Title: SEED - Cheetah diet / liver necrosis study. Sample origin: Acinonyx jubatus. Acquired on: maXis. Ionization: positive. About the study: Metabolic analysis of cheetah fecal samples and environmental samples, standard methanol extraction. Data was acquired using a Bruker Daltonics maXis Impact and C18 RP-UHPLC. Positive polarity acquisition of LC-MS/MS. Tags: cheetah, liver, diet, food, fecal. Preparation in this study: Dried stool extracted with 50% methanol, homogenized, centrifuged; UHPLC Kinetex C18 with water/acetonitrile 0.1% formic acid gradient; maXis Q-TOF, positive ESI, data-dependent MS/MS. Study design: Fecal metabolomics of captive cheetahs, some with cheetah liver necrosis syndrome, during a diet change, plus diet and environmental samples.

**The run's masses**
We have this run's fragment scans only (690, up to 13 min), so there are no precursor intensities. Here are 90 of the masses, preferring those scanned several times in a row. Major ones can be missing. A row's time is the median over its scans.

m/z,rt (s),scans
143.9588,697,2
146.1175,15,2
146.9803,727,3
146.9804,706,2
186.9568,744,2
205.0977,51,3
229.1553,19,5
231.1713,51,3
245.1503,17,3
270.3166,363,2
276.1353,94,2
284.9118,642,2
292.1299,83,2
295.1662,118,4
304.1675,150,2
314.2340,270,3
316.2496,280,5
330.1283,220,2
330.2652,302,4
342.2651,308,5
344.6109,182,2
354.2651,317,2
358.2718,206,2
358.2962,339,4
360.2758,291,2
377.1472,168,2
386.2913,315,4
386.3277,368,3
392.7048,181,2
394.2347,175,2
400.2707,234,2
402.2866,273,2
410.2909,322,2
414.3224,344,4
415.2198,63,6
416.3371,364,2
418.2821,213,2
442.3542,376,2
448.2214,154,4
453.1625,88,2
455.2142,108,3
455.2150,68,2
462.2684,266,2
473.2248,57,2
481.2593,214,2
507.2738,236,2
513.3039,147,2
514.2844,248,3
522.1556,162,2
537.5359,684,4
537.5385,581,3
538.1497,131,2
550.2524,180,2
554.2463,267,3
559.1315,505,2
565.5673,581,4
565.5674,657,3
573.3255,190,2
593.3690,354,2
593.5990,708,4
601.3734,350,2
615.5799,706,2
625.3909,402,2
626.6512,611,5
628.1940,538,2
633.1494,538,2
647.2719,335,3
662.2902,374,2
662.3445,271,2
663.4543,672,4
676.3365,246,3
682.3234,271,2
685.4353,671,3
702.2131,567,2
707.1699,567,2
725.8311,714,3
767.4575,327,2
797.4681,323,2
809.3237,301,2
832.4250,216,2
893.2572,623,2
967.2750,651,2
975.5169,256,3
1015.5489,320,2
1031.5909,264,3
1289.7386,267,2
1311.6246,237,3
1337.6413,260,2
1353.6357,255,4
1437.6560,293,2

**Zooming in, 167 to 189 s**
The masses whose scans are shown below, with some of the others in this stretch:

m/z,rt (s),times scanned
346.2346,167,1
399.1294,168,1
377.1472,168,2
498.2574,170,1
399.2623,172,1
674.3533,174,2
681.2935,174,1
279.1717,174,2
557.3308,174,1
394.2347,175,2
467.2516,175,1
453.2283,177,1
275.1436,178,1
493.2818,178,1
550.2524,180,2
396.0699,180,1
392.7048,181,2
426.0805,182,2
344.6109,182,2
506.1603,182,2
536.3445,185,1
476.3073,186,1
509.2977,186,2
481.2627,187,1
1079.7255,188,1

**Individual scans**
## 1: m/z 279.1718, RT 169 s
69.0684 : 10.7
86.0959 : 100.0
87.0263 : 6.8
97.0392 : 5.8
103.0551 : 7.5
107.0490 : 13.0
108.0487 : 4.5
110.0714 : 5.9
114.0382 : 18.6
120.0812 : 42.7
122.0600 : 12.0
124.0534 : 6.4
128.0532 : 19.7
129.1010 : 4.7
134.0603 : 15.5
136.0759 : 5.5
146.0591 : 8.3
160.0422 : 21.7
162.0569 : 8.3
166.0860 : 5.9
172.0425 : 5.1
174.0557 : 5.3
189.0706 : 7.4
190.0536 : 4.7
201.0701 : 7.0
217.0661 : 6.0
Likely formula C15H22N2O3 ([M+H]+, ion C15H23N2O3+). (p = 0.86). Class: Carboxylic acids and derivatives.
Peak assignments: 86.0959 C5H12N+; 97.0392 C4H5N2O+; 103.0551 C8H7+; 107.0490 C7H7O+; 120.0812 C8H10N+; 122.0600 C7H8NO+; 134.0603 C8H8NO+; 136.0759 C8H10NO+; 146.0591 C9H8NO+; 166.0860 C9H12NO2+
Candidates for C15H22N2O3 [M+H]+, with the chance of each: H-Ile-Phe, CCC(C)C(N)C(=O)NC(Cc1ccccc1)C(=O)O: 0.11; H-Leu-Phe-OH, CC(C)CC(N)C(=O)NC(Cc1ccccc1)C(=O)O: 0.05; not listed: 0.84

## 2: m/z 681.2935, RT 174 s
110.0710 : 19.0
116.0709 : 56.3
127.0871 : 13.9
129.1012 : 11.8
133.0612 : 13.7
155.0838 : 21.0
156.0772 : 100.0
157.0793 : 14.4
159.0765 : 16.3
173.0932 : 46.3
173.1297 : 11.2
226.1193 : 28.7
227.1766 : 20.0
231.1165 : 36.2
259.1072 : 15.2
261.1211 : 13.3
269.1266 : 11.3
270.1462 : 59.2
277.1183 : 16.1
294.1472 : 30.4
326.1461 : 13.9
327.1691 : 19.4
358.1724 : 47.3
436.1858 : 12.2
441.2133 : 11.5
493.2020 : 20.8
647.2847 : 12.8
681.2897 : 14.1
By mass alone: 159.0765 C6H11N2O3+, 127.0871 C6H11N2O+, 116.0709 C5H10NO2+, 110.0710 C5H8N3+. Possible markers: 110.0710 (histidine immonium). No confident formula. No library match.

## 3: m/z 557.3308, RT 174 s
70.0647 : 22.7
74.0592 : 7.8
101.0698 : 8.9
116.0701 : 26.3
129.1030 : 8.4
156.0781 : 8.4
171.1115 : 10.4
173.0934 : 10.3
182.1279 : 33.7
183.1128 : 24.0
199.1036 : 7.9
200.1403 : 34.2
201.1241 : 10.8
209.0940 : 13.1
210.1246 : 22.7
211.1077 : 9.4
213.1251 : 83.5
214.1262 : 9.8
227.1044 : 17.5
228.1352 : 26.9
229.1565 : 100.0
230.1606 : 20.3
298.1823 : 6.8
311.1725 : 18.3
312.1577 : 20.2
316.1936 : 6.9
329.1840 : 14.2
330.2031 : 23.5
Tentative composition C25H45N6O8+. (p = 0.53).
Peak assignments: 70.0647 C4H8N+; 116.0701 C5H10NO2+; 129.1030 C6H13N2O+; 173.0934 C7H13N2O3+; 183.1128 C9H15N2O2+; 199.1036 C4H15N4O5+; 200.1403 C9H18N3O2+; 201.1241 C9H17N2O3+; 209.0940 C13H11N3+•; 210.1246 C10H16N3O2+; 211.1077 C10H15N2O3+; 213.1251 C13H15N3+•; 228.1352 C10H18N3O3+; 229.1565 C14H19N3+•; 298.1823 C19H24NO2+; 311.1725 C14H23N4O4+; 330.2031 C15H28N3O5+

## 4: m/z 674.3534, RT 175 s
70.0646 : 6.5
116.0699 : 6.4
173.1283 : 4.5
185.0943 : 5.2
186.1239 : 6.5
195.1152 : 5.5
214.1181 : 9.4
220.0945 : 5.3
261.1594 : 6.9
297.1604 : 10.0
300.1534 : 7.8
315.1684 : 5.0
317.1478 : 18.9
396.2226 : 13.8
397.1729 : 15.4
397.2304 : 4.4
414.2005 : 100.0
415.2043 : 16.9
By mass alone: 116.0699 C5H10NO2+, 70.0646 C4H8N+. No confident formula. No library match.

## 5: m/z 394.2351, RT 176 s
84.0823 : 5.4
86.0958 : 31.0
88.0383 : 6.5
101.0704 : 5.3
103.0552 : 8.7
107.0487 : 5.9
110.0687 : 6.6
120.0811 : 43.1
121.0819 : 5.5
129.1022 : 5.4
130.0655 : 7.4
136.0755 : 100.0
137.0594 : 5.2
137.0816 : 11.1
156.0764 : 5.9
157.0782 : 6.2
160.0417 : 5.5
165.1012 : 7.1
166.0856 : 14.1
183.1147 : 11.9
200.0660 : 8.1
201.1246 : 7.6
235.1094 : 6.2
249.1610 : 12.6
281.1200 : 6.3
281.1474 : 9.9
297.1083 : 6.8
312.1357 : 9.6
Likely formula C20H31N3O5 ([M+H]+, ion C20H32N3O5+). (p = 0.98).
Peak assignments: 86.0958 C5H12N+; 88.0383 C3H6NO2+; 101.0704 C4H9N2O+; 103.0552 C8H7+; 107.0487 C7H7O+; 120.0811 C8H10N+; 129.1022 C6H13N2O+; 130.0655 C9H8N+; 136.0755 C8H10NO+; 137.0594 C8H9O2+; 156.0764 C6H10N3O2+; 166.0856 C9H12NO2+; 200.0660 C7H10N3O4+; 201.1246 C9H17N2O3+; 235.1094 C12H15N2O3+; 249.1610 C14H21N2O2+
Candidates for C20H31N3O5 [M+H]+, with the chance of each: Leu-Tyr-Val, CC(C)CC(N)C(=O)NC(Cc1ccc(O)cc1)C(=O)NC(C(=O)O)C(C)C: 0.09; Ile-Tyr-Val, CCC(C)C(N)C(=O)NC(Cc1ccc(O)cc1)C(=O)NC(C(=O)O)C(C)C: 0.08; Tyr-Leu-Val, CC(C)CC(NC(=O)C(N)Cc1ccc(O)cc1)C(=O)NC(C(=O)O)C(C)C: 0.03; not listed: 0.80

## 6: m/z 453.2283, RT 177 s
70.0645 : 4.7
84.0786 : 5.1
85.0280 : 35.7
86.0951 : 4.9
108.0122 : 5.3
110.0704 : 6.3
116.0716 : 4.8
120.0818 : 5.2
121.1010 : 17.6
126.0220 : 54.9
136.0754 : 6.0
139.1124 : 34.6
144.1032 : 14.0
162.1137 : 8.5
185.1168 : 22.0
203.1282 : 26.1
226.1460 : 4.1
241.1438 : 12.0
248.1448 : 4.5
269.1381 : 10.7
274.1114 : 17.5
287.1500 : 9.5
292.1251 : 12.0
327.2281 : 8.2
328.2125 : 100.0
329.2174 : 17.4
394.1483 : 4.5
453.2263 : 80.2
Likely formula C19H36N2O8S ([M+H]+, ion C19H37N2O8S+). (p = 0.88).
Peak assignments: 70.0645 C4H8N+; 85.0280 C4H5O2+; 108.0122 C2H6NO2S+; 116.0716 C5H10NO2+; 120.0818 C8H10N+; 121.1010 C9H13+; 126.0220 C2H8NO3S+; 136.0754 C8H10NO+; 139.1124 C9H15O+; 185.1168 C10H17O3+; 203.1282 C10H19O4+; 241.1438 C13H21O4+; 248.1448 C18H18N+; 269.1381 C14H21O5+; 274.1114 C12H20NO4S+; 287.1500 C14H23O6+; 327.2281 C17H31N2O4+; 328.2125 C17H30NO5+
Candidates for C19H36N2O8S [M+H]+, with the chance of each: C[N+](C)(C)CC(CC(=O)[O-])OC(=O)CCCCCCCCC(=O)NCCS(=O)(=O)O (in silico): 0.21; not listed: 0.79

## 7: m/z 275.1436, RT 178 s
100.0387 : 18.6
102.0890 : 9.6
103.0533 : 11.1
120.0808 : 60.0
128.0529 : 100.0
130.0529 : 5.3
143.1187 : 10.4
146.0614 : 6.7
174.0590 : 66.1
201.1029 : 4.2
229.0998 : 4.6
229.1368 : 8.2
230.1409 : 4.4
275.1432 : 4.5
Tentative composition C12H23N2O3S+. (p = 0.61).
Peak assignments: 100.0387 C4H6NO2+; 103.0533 C8H7+; 120.0808 C8H10N+; 128.0529 C6H10NS+; 143.1187 C7H15N2O+; 174.0590 C7H12NO2S+; 229.0998 C10H17N2O2S+ loss of C2H6O; 229.1368 C11H21N2OS+ loss of CH2O2; 275.1432 C12H23N2O3S+ (precursor)

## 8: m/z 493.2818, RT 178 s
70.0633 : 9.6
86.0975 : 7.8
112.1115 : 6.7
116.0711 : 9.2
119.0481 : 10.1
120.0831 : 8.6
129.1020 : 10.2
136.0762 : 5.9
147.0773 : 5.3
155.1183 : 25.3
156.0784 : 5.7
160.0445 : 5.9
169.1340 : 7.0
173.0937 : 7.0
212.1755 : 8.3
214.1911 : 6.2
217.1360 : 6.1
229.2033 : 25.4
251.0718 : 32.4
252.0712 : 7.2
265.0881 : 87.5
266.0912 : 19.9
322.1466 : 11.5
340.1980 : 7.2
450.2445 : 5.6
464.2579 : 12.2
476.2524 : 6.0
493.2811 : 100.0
Likely formula C28H36N4O4 ([M+H]+, ion C28H37N4O4+). (p = 0.89).
Peak assignments: 86.0975 C5H12N+; 112.1115 C7H14N+; 116.0711 C5H10NO2+; 119.0481 C6H5N3+•; 129.1020 C6H13N2O+; 136.0762 C8H10NO+; 147.0773 C5H11N2O3+; 155.1183 C8H15N2O+; 169.1340 C9H17N2O+; 212.1755 C11H22N3O+; 214.1911 C11H24N3O+; 229.2033 C11H25N4O+; 251.0718 C16H11O3+; 265.0881 C20H11N+•; 464.2579 C27H34N3O4+ loss of CH3N; 476.2524 C28H34N3O4+ loss of NH3; 493.2811 C28H37N4O4+ (precursor)
Candidates for C28H36N4O4 [M+H]+, with the chance of each: O=C1C2c3cc(ccc3OC2c2ccc(O)cc2)C2CC(O)=NCCCN1CCCCNCCCN2: 0.27; O=C1CC2NCCCNCCCCN(CCCN1)C(=O)C=Cc1ccc(O)c(c1)Oc1ccc2cc1: 0.15; O=C1CC2NCCCNCCCCN(CCCN1)C(=O)C1c3c(cccc32)OC1c1ccc(O)cc1: 0.14; not listed: 0.44

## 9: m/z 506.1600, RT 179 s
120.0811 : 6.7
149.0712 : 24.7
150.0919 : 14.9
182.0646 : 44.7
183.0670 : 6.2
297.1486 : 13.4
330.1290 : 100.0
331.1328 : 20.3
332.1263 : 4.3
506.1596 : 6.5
Likely formula C23H27N3O8S ([M+H]+, ion C23H28N3O8S+). (p = 0.77). Class: Benzimidazoles.
Peak assignments: 120.0811 C8H10N+; 149.0712 C8H9N2O+; 150.0919 C9H12NO+; 182.0646 C9H12NOS+; 506.1596 C23H28N3O8S+ (precursor)

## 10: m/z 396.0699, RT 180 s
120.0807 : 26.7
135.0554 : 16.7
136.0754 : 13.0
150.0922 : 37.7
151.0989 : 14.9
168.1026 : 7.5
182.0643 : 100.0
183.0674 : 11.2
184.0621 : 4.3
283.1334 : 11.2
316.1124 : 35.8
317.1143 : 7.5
Likely formula C16H17N3O5S2 ([M+H]+, ion C16H18N3O5S2+). (p = 0.97).
Peak assignments: 120.0807 C8H10N+; 135.0554 C7H7N2O+; 136.0754 C8H10NO+; 150.0922 C9H12NO+; 151.0989 C9H13NO+•; 168.1026 C9H14NO2+; 182.0643 C9H12NOS+; 283.1334 C16H17N3O2+•; 316.1124 C16H18N3O2S+ loss of SO3
Candidates for C16H17N3O5S2 [M+H]+, with the chance of each: COc1c(C)cnc(CSc2nc3ccc(OS(=O)(=O)O)cc3[nH]2)c1C (in silico): 0.22; not listed: 0.78

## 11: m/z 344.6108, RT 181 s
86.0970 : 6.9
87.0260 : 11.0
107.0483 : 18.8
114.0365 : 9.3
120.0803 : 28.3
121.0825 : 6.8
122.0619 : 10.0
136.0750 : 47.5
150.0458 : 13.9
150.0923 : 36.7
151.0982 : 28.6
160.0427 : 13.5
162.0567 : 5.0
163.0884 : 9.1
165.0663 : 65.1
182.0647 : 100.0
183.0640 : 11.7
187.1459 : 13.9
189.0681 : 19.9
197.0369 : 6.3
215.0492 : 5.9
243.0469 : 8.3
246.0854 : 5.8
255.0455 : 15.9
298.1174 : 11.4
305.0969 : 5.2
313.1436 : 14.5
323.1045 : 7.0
By mass alone: 120.0803 C8H10N+, 86.0970 C5H12N+. Possible markers: 120.0803 (phenylalanine immonium). No confident formula. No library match.

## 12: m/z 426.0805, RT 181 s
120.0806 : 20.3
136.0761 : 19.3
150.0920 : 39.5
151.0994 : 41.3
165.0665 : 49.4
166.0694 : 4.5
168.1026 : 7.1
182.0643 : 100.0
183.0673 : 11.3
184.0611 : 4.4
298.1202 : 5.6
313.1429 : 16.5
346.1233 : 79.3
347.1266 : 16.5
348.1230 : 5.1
Likely formula C17H19N3O6S2 ([M+H]+, ion C17H20N3O6S2+). (p = 0.75).
Peak assignments: 120.0806 C8H10N+; 136.0761 C8H10NO+; 150.0920 C9H12NO+; 151.0994 C9H13NO+•; 165.0665 C8H9N2O2+; 168.1026 C9H14NO2+; 182.0643 C9H12NOS+; 184.0611 C8H10NO4+; 298.1202 C16H16N3O3+; 313.1429 C17H19N3O3+•; 346.1233 C17H20N3O3S+ loss of SO3

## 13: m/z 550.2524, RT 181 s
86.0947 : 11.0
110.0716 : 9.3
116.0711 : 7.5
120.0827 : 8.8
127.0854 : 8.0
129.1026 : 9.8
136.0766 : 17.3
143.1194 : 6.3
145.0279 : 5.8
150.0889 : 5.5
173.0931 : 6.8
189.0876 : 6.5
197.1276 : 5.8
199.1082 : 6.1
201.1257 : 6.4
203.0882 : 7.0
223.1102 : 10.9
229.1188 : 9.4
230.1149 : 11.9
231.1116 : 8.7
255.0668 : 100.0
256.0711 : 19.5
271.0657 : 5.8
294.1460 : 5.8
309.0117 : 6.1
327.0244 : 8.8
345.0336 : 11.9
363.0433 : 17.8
Likely formula C25H35N5O9 ([M+H]+, ion C25H36N5O9+). (p = 0.92). Class: Polypeptides. This scan alone may not settle the call.
Peak assignments: 110.0716 C5H8N3+; 116.0711 C5H10NO2+; 129.1026 C6H13N2O+; 136.0766 C8H10NO+; 145.0279 C9H5O2+; 173.0931 C7H13N2O3+; 189.0876 C7H13N2O4+; 199.1082 C9H15N2O3+; 223.1102 C14H13N3+•; 229.1188 C10H17N2O4+; 294.1460 C14H20N3O4+; 363.0433 C13H9N5O8+•
Candidates for C25H35N5O9 [M+H]+, with the chance of each: CC(C)CC(NC(=O)C1CCC(=O)N1)C(=O)NC(CO)C(=O)NC(Cc1ccc(O)cc1)C(=O)NCC(=O)O (in silico): 0.11; CCC(C)C(NC(=O)C1CCC(=O)N1)C(=O)NC(CO)C(=O)NC(Cc1ccc(O)cc1)C(=O)NCC(=O)O (in silico): 0.04; not listed: 0.85

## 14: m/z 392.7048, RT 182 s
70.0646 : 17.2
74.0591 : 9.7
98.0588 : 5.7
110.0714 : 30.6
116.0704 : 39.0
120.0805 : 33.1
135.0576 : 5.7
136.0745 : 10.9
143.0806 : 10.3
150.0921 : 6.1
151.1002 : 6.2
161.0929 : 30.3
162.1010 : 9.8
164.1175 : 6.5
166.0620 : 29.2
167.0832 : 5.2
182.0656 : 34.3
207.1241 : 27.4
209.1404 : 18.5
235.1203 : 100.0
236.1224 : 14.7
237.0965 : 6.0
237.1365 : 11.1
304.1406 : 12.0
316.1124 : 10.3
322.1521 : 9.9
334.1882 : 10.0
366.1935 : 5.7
By mass alone: 150.0921 C9H12NO+, 120.0805 C8H10N+, 116.0704 C5H10NO2+, 74.0591 C3H8NO+, 70.0646 C4H8N+. Possible markers: 120.0805 (phenylalanine immonium), 70.0646 (proline immonium). No confident formula. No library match.

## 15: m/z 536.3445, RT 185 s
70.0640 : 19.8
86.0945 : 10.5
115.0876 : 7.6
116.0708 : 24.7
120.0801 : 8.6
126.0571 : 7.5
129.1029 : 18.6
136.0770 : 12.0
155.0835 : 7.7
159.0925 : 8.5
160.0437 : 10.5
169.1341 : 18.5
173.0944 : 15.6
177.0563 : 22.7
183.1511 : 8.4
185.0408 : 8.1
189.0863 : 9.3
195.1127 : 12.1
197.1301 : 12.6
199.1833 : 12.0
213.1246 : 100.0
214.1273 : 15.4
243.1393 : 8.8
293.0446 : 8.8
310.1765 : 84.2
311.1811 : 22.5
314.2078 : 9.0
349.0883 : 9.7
By mass alone: 169.1341 C9H17N2O+, 129.1029 C6H13N2O+, 116.0708 C5H10NO2+, 115.0876 C5H11N2O+. No confident formula. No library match.

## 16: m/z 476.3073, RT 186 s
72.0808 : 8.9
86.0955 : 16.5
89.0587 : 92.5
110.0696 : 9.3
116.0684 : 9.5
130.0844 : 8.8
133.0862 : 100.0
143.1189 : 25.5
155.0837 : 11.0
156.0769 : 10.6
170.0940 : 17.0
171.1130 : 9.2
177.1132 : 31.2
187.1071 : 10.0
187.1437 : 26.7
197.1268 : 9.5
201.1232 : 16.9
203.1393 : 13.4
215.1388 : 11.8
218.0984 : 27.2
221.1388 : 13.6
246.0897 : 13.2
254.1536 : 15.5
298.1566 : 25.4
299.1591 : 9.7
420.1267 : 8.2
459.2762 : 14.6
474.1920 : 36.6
[M+NH4]+ of C20H42O11, probably decaethylene glycol, OCCOCCOCCOCCOCCOCCOCCOCCOCCOCCO. (p = 0.85).
Peak assignments: 89.0587 C4H9O2+ (*CCOCCO); 133.0862 C6H13O3+ (*CCOCCOCCO); 177.1132 C8H17O4+ (*CCOCCOCCOCCO); 221.1388 C10H21O5+ (*CCOCCOCCOCCOCCO); 254.1536 C17H20NO+
Candidates for C20H42O11 [M+NH4]+, with the chance of each: decaethylene glycol, OCCOCCOCCOCCOCCOCCOCCOCCOCCOCCO: 0.85; not listed: 0.15

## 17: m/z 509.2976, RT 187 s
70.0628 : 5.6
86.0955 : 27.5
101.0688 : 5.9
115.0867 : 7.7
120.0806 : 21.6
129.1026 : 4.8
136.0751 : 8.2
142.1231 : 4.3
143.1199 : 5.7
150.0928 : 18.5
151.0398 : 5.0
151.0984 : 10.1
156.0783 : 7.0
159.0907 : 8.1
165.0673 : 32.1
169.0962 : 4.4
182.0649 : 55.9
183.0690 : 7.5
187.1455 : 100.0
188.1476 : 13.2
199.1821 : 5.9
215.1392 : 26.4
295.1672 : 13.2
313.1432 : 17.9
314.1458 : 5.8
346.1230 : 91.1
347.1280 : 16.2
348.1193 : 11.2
Likely formula C25H40N4O7 ([M+H]+, ion C25H41N4O7+). (p = 0.86).
Peak assignments: 86.0955 C5H12N+; 115.0867 C5H11N2O+; 120.0806 C8H10N+; 129.1026 C6H13N2O+; 136.0751 C8H10NO+; 142.1231 C8H16NO+; 151.0398 C8H7O3+; 151.0984 C7H11N4+; 169.0962 C8H13N2O2+; 187.1455 C9H19N2O2+; 215.1392 C10H19N2O3+; 295.1672 C15H23N2O4+; 348.1193 C18H20O7+•

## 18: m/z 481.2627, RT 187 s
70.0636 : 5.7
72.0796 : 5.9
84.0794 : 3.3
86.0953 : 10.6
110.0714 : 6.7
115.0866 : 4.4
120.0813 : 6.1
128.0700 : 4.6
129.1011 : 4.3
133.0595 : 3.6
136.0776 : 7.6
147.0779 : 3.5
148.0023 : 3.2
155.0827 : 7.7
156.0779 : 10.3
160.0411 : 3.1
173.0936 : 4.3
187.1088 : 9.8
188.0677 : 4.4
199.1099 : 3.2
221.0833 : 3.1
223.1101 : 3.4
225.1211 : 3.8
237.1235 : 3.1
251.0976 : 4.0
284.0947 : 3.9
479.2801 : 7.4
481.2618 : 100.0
Comes out with scan 16, and the two masses fit one molecule, C20H42O11, as [M+NH4]+ there and [M+Na]+ here. Without that clue: By mass alone: 120.0813 C8H10N+, 115.0866 C5H11N2O+. Possible markers: 120.0813 (phenylalanine immonium). No confident formula. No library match.

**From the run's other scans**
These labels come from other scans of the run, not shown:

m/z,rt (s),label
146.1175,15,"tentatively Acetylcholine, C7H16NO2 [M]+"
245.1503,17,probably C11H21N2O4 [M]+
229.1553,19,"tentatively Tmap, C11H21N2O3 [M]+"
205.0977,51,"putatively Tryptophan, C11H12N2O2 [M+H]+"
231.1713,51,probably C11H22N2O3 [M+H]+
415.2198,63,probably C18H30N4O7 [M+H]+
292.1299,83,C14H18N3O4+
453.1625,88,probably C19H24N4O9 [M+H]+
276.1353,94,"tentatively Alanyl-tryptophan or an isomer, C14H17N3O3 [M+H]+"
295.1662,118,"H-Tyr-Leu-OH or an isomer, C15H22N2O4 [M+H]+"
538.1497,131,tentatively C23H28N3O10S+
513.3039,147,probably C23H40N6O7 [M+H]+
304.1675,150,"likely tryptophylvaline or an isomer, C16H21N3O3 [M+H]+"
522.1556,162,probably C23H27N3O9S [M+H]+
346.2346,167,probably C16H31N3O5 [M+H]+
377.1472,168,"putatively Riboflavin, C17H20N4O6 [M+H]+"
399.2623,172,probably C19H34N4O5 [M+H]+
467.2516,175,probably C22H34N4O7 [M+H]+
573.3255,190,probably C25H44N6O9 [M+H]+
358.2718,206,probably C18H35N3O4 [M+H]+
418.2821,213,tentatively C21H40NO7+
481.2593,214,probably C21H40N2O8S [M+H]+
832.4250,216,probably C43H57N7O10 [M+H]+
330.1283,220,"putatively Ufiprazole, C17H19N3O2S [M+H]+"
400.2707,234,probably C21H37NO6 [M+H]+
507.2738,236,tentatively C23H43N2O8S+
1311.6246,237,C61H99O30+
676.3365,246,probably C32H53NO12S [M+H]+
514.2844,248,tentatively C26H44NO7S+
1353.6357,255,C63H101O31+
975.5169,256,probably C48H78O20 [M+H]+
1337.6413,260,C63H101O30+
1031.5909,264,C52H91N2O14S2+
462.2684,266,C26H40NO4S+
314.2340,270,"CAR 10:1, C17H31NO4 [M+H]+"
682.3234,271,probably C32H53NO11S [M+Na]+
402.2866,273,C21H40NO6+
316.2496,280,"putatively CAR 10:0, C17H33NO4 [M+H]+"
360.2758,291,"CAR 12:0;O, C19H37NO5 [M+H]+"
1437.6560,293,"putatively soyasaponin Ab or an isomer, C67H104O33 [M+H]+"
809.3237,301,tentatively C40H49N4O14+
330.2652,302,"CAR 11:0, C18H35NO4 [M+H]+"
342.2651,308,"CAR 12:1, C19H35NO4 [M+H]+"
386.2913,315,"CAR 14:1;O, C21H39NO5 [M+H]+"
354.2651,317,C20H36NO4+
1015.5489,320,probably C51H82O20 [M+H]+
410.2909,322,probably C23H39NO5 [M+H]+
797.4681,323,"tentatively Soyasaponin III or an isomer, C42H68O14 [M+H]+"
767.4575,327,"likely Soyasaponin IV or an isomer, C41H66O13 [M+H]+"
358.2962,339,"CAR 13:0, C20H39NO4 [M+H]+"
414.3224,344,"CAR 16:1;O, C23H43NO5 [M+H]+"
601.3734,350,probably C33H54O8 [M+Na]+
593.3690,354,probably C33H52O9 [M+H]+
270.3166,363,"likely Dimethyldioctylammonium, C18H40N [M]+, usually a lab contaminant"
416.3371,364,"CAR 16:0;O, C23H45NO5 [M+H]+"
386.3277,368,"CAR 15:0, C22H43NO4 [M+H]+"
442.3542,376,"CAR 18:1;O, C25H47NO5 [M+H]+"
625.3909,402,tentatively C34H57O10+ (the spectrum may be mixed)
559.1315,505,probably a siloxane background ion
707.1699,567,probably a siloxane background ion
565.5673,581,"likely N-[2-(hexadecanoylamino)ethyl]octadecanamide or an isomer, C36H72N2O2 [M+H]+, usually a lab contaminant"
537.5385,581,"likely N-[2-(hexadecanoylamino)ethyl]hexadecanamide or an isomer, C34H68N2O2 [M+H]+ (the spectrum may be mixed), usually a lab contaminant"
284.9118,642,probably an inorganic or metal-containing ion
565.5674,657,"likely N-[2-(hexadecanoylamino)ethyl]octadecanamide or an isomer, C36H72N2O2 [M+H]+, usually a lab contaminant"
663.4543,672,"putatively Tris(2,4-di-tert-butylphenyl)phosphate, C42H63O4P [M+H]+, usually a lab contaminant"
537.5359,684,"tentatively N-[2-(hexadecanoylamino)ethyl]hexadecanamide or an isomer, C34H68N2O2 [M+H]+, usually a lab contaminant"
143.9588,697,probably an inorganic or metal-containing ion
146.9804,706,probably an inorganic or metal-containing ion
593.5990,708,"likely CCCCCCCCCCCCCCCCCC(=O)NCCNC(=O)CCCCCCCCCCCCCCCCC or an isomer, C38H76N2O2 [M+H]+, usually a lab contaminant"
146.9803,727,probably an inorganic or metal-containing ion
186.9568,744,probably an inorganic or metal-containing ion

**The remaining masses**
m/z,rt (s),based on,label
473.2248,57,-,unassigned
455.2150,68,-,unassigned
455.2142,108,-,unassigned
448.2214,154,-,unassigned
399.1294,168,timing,probably [M+Na]+ of the molecule that gives 377.1472 (putatively Riboflavin)
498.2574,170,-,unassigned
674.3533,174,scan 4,unassigned
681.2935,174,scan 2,unassigned
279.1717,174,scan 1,probably C15H22N2O3 [M+H]+
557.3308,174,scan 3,tentatively C25H45N6O8+
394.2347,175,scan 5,probably C20H31N3O5 [M+H]+
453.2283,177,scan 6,probably C19H36N2O8S [M+H]+
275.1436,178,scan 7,tentatively C12H23N2O3S+
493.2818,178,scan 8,probably C28H36N4O4 [M+H]+
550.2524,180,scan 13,probably C25H35N5O9 [M+H]+
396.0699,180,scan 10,probably C16H17N3O5S2 [M+H]+
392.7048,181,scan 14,unassigned
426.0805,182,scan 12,probably C17H19N3O6S2 [M+H]+
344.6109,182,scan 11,unassigned
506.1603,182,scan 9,probably C23H27N3O8S [M+H]+
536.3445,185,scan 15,unassigned
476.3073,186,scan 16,"likely decaethylene glycol, C20H42O11 [M+NH4]+, usually a lab contaminant"
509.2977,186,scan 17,probably C25H40N4O7 [M+H]+
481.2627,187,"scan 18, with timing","probably [M+Na]+ of the molecule that gives 476.3073 (likely decaethylene glycol), usually a lab contaminant"
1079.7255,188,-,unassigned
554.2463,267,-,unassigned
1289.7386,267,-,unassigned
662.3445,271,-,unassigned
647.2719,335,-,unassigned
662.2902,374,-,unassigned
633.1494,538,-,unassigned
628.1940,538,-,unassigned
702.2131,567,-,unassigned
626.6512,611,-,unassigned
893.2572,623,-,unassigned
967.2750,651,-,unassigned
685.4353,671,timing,"probably [M+Na]+ of the molecule that gives 663.4543 (putatively Tris(2,4-di-tert-butylphenyl)phosphate), usually a lab contaminant"
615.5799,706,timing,"probably [M+Na]+ of the molecule that gives 593.5990 (C38H76N2O2), usually a lab contaminant"
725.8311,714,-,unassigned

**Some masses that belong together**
- At 168 s, 2 masses probably come from one molecule, putatively Riboflavin (C17H20N4O6): 377.1472 [M+H]+ and 399.1294 [M+Na]+.
- At 186 s, 2 masses probably come from one molecule, likely decaethylene glycol (C20H42O11), usually a lab contaminant: 476.3073 [M+NH4]+ and 481.2627 [M+Na]+.
- At 672 s, 2 masses probably come from one molecule, putatively Tris(2,4-di-tert-butylphenyl)phosphate (C42H63O4P), usually a lab contaminant: 663.4543 [M+H]+ and 685.4353 [M+Na]+.
- At 708 s, 2 masses probably come from one molecule, likely CCCCCCCCCCCCCCCCCC(=O)NCCNC(=O)CCCCCCCCCCCCCCCCC or an isomer (C38H76N2O2), usually a lab contaminant: 593.5990 [M+H]+ and 615.5799 [M+Na]+.